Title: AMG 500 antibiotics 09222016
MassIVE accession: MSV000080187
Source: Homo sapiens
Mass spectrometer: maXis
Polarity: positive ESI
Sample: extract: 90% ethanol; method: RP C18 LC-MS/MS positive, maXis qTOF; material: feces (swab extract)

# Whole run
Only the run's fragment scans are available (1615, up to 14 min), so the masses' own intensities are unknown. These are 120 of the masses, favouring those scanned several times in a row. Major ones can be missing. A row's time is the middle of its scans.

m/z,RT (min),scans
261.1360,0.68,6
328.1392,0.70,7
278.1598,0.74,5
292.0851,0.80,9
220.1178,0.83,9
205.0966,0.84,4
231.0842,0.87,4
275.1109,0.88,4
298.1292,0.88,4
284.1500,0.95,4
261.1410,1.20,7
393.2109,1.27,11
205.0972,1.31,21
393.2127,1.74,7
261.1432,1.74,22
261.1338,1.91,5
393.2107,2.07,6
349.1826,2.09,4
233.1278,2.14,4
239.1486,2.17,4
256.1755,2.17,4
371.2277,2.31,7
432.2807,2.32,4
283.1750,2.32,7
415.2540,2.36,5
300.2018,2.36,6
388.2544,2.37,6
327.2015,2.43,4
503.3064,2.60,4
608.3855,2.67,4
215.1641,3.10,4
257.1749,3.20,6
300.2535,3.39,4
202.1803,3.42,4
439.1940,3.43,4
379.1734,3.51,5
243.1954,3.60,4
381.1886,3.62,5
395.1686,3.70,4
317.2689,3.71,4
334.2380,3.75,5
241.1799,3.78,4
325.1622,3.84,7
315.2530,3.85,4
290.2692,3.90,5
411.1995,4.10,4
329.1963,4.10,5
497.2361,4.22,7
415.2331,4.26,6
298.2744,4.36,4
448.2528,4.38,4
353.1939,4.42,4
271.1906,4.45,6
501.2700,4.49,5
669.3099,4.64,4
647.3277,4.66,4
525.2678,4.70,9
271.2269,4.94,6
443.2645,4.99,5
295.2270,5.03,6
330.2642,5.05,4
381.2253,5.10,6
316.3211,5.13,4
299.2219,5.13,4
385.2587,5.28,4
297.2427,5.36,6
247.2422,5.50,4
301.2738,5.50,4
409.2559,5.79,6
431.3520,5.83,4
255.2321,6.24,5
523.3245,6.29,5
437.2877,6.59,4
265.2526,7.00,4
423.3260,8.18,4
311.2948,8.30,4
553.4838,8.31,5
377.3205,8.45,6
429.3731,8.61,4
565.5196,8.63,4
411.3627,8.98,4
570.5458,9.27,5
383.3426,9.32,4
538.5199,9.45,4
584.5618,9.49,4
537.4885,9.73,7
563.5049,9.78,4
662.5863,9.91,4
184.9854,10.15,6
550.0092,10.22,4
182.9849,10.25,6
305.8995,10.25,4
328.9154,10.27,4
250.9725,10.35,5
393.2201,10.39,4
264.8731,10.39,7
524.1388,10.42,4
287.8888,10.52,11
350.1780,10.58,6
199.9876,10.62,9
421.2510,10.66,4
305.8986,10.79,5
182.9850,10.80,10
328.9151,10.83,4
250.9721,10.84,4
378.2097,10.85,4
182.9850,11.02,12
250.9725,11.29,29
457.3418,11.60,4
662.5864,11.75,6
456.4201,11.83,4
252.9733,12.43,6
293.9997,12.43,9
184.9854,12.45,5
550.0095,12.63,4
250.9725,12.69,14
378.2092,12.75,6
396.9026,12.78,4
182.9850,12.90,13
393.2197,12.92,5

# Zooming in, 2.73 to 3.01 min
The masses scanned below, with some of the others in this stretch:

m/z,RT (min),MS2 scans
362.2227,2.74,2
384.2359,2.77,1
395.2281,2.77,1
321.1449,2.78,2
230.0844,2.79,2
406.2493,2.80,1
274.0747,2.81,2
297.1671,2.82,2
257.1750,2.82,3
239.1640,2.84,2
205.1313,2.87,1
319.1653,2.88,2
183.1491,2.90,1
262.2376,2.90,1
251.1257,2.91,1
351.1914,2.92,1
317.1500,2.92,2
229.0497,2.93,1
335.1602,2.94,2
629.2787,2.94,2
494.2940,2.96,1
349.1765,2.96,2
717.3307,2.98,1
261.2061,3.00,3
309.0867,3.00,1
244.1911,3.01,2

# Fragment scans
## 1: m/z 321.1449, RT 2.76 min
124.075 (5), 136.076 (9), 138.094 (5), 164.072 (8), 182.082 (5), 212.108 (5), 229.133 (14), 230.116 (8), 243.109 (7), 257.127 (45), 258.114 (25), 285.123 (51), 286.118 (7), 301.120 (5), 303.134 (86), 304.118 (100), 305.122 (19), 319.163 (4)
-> The ion is C16H21N2O5+.

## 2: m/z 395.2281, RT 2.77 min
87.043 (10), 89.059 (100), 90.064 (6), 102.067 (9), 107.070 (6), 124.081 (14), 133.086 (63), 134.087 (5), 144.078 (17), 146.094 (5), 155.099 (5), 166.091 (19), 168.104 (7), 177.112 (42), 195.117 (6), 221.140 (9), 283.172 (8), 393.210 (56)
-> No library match. Tentative formulas, best first: C18H35O9+ 0.44. Low-mass fragments fit 133.086 C6H13O3+, 107.070 C4H11O3+, 89.059 C4H9O2+. Often a marker: 133.086 (polyethylene glycol unit), 89.059 (polyethylene glycol unit); isomers are possible.

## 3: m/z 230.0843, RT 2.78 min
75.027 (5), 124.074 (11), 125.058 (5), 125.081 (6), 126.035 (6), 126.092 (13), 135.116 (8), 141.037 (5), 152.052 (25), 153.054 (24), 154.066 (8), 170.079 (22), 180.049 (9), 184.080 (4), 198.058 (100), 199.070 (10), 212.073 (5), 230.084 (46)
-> C10H16NO3S+; most likely C10H15NO3S as [M+H]+. No structure assigned. Confidence 0.77.
Peak assignments: m/z 75.027 C3H7S+; m/z 126.092 C7H12NO+; m/z 135.116 C10H15+; m/z 141.037 C7H9OS+; m/z 152.052 C8H10NS+; m/z 153.054 C8H9O3+; m/z 198.058 C9H12NO2S+; m/z 212.073 C10H14NO2S+; m/z 230.084 precursor

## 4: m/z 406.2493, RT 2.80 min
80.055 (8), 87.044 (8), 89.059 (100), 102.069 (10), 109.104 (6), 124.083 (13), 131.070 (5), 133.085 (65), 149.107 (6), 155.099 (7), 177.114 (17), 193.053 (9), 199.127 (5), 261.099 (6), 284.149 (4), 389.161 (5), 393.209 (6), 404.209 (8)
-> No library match. Formula: undetermined. Low-mass fragments fit 149.107 C9H13N2+, 133.085 C6H13O3+, 89.059 C4H9O2+. Often a marker: 133.085 (polyethylene glycol unit), 89.059 (polyethylene glycol unit); isomers are possible.

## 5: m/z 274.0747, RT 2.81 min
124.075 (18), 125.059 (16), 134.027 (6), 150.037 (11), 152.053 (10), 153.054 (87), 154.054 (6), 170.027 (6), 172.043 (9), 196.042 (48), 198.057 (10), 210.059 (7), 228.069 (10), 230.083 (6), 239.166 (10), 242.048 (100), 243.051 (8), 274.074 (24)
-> C11H16NO5S+; most likely C11H15NO5S as [M+H]+. No structure assigned. Confidence 0.93.
Peak assignments: m/z 124.075 C7H10NO+; m/z 125.059 C7H9O2+; m/z 134.027 C4H8NO2S+; m/z 150.037 C8H8NS+; m/z 152.053 C8H10NS+; m/z 153.054 C8H9O3+; m/z 170.027 C7H8NO2S+; m/z 172.043 C7H10NO2S+; m/z 196.042 C9H10NO2S+; m/z 198.057 C9H12NO2S+; m/z 210.059 C10H12NO2S+; m/z 228.069 C10H14NO3S+; m/z 230.083 C10H16NO3S+; m/z 242.048 C10H12NO4S+; m/z 274.074 precursor

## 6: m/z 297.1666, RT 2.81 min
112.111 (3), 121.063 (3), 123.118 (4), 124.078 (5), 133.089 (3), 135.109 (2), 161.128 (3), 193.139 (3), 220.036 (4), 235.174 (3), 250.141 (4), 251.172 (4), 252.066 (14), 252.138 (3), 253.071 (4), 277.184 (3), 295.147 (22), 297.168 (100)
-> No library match. Formula: undetermined.

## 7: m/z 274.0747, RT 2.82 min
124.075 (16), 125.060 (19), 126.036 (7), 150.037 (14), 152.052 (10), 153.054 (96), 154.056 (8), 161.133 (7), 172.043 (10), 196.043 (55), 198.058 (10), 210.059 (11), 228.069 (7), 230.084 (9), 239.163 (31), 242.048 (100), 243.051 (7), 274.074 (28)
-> C11H16NO5S+; most likely C11H15NO5S as [M+H]+. No structure assigned. Confidence 0.92.
Peak assignments: m/z 124.075 C7H10NO+; m/z 125.060 C7H9O2+; m/z 126.036 C6H8NS+; m/z 150.037 C8H8NS+; m/z 152.052 C8H10NS+; m/z 153.054 C8H9O3+; m/z 172.043 C7H10NO2S+; m/z 196.043 C9H10NO2S+; m/z 198.058 C9H12NO2S+; m/z 228.069 C10H14NO3S+; m/z 230.084 C10H16NO3S+; m/z 242.048 C10H12NO4S+; m/z 274.074 precursor

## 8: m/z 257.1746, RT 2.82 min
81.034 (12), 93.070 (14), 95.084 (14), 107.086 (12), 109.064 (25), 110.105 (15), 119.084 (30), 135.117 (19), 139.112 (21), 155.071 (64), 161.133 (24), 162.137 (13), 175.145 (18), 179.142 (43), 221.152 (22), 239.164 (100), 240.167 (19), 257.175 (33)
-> The ion is C14H25O4+. Confidence 0.94.
Peak assignments: m/z 81.034 C5H5O+; m/z 93.070 C7H9+; m/z 95.084 C7H11+; m/z 107.086 C8H11+; m/z 109.064 C7H9O+; m/z 135.117 C10H15+; m/z 139.112 C9H15O+; m/z 179.142 C12H19O+; m/z 221.152 C14H21O2+; m/z 239.164 C14H23O3+; m/z 257.175 precursor

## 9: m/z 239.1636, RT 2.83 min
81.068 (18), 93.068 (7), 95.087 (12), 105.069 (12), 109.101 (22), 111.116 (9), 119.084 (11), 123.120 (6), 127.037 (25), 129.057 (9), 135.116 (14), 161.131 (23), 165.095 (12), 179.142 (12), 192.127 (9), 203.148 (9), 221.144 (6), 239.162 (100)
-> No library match. Formula: undetermined. Neutral losses: C2H4O2 to 179.142. Low-mass fragments fit 111.116 C8H15+, 109.101 C8H13+.

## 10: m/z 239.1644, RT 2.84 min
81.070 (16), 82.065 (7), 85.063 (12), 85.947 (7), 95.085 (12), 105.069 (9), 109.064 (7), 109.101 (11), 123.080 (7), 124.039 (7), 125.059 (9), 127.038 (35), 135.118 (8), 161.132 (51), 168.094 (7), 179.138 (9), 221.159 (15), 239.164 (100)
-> The ion is C14H23O3+. Confidence 0.96.
Chance of each structure for C14H22O3 [M+H]+: CC(=O)OCC12CC=C(C)C(C(C)OC1)C2C, p=0.19; CC(=O)OCC12COC(C)C(C1)C(C)=CC2C, p=0.04; none of these, p=0.77
Peak assignments: m/z 81.070 C6H9+; m/z 95.085 C7H11+; m/z 105.069 C8H9+; m/z 109.064 C7H9O+; m/z 109.101 C8H13+; m/z 123.080 C8H11O+; m/z 125.059 C7H9O2+; m/z 127.038 C6H7O3+; m/z 161.132 C12H17+; m/z 239.164 precursor

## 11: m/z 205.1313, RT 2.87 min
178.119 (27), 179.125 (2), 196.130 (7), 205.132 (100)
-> Tentative composition C10H18N2NaO+. Confidence 0.84.
Peak assignments: m/z 178.119 C9H17NNaO+; m/z 205.132 precursor

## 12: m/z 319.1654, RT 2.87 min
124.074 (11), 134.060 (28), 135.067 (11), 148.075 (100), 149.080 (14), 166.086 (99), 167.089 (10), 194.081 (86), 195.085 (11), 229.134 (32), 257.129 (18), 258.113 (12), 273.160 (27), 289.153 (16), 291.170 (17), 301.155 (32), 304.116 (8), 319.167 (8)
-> C17H23N2O4+; most likely C17H22N2O4 as [M+H]+. No structure assigned. Confidence 0.92.
Peak assignments: m/z 134.060 C8H8NO+; m/z 148.075 C9H10NO+; m/z 166.086 C9H12NO2+; m/z 194.081 C10H12NO3+; m/z 229.134 C14H17N2O+; m/z 273.160 C16H21N2O2+; m/z 289.153 C16H21N2O3+; m/z 319.167 precursor

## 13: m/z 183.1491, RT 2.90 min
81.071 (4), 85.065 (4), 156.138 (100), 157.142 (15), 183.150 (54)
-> C10H19N2O+; most likely C10H18N2O as [M+H]+. No structure assigned. A better scan would help confirm this. Confidence 0.92.
Peak assignments: m/z 156.138 C9H18NO+; m/z 183.150 precursor

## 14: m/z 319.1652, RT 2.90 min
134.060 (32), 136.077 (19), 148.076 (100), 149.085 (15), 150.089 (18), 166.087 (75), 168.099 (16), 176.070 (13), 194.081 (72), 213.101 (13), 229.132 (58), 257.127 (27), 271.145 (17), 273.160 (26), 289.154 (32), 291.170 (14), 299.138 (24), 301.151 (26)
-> C17H23N2O4+; most likely C17H22N2O4 as [M+H]+. No structure assigned. Confidence 0.79.
Chance of each structure for C17H22N2O4 [M+H]+: CCc1c(Cc2[nH]c(C(=O)O)c(C)c2CC)[nH]c(C(=O)O)c1C, p=0.22; none of these, p=0.78
Peak assignments: m/z 134.060 C8H8NO+; m/z 176.070 C10H10NO2+; m/z 194.081 C10H12NO3+; m/z 213.101 C13H13N2O+; m/z 229.132 C14H17N2O+; m/z 257.127 C15H17N2O2+; m/z 273.160 C16H21N2O2+; m/z 289.154 C16H21N2O3+; m/z 291.170 C16H23N2O3+

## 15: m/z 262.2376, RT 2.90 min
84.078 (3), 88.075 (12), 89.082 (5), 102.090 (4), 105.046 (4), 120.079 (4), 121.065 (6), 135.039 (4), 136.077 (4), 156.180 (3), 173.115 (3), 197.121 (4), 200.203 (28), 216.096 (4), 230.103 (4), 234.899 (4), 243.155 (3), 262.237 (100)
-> The ion is C14H32NO3+. A better scan would help confirm this.

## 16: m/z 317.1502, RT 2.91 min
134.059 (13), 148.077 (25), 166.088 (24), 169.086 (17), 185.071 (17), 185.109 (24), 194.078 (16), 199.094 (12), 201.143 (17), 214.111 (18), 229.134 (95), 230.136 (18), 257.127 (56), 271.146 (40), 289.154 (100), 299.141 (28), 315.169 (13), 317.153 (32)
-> The ion is C17H21N2O4+. A better scan would help confirm this.

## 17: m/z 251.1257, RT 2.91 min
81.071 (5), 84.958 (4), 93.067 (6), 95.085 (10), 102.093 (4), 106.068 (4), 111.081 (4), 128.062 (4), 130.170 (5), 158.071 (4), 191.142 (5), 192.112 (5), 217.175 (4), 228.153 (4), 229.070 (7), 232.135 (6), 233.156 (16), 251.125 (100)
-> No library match. Formula: undetermined. Low-mass fragments fit 158.071 C9H8N3+, 95.085 C7H11+.

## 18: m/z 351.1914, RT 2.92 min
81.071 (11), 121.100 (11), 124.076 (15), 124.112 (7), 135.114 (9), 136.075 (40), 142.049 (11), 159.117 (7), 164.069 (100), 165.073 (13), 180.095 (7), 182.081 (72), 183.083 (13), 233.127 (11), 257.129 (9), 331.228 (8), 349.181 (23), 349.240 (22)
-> Tentative composition C18H27N2O5+.

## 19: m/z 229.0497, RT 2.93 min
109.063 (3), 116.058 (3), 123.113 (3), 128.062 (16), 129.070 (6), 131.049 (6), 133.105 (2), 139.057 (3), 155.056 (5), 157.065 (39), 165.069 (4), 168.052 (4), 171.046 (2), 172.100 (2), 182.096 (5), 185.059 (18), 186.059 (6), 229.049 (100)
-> C13H9O4+; most likely C13H8O4 as [M+H]+. No structure assigned. Confidence 0.90.
Chance of each structure for C13H8O4 [M+H]+: Urolithin, O=c1oc2cc(O)ccc2c2ccc(O)cc12, p=0.25; benzo[g][1]benzofuran-2-yl hydrogen carbonate, O=C(O)Oc1cc2ccc3ccccc3c2o1, p=0.05; none of these, p=0.70
Peak assignments: m/z 128.062 C10H8+•; m/z 131.049 C9H7O+; m/z 157.065 C11H9O+; m/z 185.059 C12H9O2+; m/z 229.049 precursor

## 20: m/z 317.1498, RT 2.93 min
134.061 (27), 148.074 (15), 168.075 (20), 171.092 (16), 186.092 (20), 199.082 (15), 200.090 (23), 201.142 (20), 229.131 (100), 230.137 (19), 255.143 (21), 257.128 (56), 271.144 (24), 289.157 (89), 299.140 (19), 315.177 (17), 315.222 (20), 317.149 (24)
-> C17H21N2O4+; most likely C17H20N2O4 as [M+H]+. No structure assigned.

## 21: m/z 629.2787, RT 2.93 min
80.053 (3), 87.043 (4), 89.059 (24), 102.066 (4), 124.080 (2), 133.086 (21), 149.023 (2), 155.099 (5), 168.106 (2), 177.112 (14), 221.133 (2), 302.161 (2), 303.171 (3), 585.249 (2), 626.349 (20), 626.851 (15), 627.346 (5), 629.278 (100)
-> C28H46NaO14+; most likely C28H46O14 as [M+Na]+. No structure assigned. This ion alone may not settle the call. Confidence 0.86.
Peak assignments: m/z 87.043 C4H7O2+; m/z 89.059 C4H9O2+; m/z 133.086 C6H13O3+; m/z 149.023 C8H5O3+; m/z 177.112 C8H17O4+; m/z 585.249 C26H42NaO13+; m/z 629.278 precursor

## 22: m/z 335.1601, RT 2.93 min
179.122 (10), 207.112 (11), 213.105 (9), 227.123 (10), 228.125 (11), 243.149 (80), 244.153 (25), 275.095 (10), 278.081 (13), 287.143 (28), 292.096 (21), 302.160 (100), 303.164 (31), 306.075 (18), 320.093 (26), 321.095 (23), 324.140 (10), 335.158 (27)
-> Tentative composition C17H23N2O5+. This ion alone may not settle the call.

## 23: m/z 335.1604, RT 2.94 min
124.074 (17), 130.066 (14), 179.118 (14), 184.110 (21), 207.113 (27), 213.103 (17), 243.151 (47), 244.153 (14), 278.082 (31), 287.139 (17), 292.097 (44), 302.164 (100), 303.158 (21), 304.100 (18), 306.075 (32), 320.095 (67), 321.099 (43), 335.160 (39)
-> Tentative composition C17H23N2O5+. This ion alone may not settle the call.

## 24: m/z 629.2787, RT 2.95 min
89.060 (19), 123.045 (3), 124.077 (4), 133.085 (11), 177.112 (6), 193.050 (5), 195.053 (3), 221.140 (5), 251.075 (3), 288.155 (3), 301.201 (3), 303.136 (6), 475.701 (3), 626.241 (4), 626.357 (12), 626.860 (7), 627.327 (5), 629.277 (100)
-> Tentative composition C28H46NaO14+. This ion alone may not settle the call.

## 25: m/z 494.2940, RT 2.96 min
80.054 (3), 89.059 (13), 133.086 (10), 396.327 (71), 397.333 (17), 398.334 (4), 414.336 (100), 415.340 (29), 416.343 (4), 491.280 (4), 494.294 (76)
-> C27H44NO5S+; most likely C27H43NO5S as [M+H]+. No structure assigned.

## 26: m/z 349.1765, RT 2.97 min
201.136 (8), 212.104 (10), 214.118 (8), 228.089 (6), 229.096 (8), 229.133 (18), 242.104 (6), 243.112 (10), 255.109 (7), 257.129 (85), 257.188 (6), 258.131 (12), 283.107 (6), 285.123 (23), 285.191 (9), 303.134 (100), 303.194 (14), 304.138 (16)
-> Tentative composition C18H25N2O5+. Confidence 0.72.
Peak assignments: m/z 229.096 C13H13N2O2+; m/z 229.133 C14H17N2O+; m/z 243.112 C14H15N2O2+; m/z 283.107 C16H15N2O3+; m/z 285.123 C16H17N2O3+; m/z 303.134 C16H19N2O4+

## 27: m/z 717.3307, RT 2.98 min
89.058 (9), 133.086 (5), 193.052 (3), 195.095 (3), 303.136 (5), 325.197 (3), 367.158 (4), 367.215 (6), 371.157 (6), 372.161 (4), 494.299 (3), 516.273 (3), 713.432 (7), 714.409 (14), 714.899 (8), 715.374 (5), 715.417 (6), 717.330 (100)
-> The ion is C32H54NaO16+. This ion alone may not settle the call.

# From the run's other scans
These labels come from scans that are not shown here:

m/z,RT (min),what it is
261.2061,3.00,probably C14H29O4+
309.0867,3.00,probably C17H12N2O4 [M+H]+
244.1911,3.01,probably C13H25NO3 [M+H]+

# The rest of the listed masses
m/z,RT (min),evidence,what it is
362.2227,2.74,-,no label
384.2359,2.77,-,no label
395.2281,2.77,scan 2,no label
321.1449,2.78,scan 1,probably C16H21N2O5+
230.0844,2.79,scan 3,probably C10H15NO3S [M+H]+
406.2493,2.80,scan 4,no label
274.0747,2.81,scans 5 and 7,probably C11H15NO5S [M+H]+
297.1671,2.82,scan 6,no label
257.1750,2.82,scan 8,C14H25O4+
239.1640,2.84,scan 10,C14H23O3+
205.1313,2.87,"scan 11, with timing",probably [M+Na]+ of the molecule that gives 183.1491 (C10H18N2O)
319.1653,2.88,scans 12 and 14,probably C17H22N2O4 [M+H]+
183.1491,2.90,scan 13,probably C10H18N2O [M+H]+
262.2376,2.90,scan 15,probably C14H32NO3+
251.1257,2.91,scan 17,no label
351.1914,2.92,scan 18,tentatively C18H27N2O5+
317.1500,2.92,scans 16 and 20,probably C17H20N2O4 [M+H]+
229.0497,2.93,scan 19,probably C13H8O4 [M+H]+
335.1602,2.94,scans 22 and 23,tentatively C17H23N2O5+
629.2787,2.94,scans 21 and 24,probably C28H46O14 [M+Na]+
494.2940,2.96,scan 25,probably C27H43NO5S [M+H]+
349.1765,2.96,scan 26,tentatively C18H25N2O5+
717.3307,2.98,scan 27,probably C32H54NaO16+

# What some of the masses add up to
- At 2.90 min, 2 masses probably come from one molecule, C10H18N2O: 183.1491 [M+H]+ and 205.1313 [M+Na]+.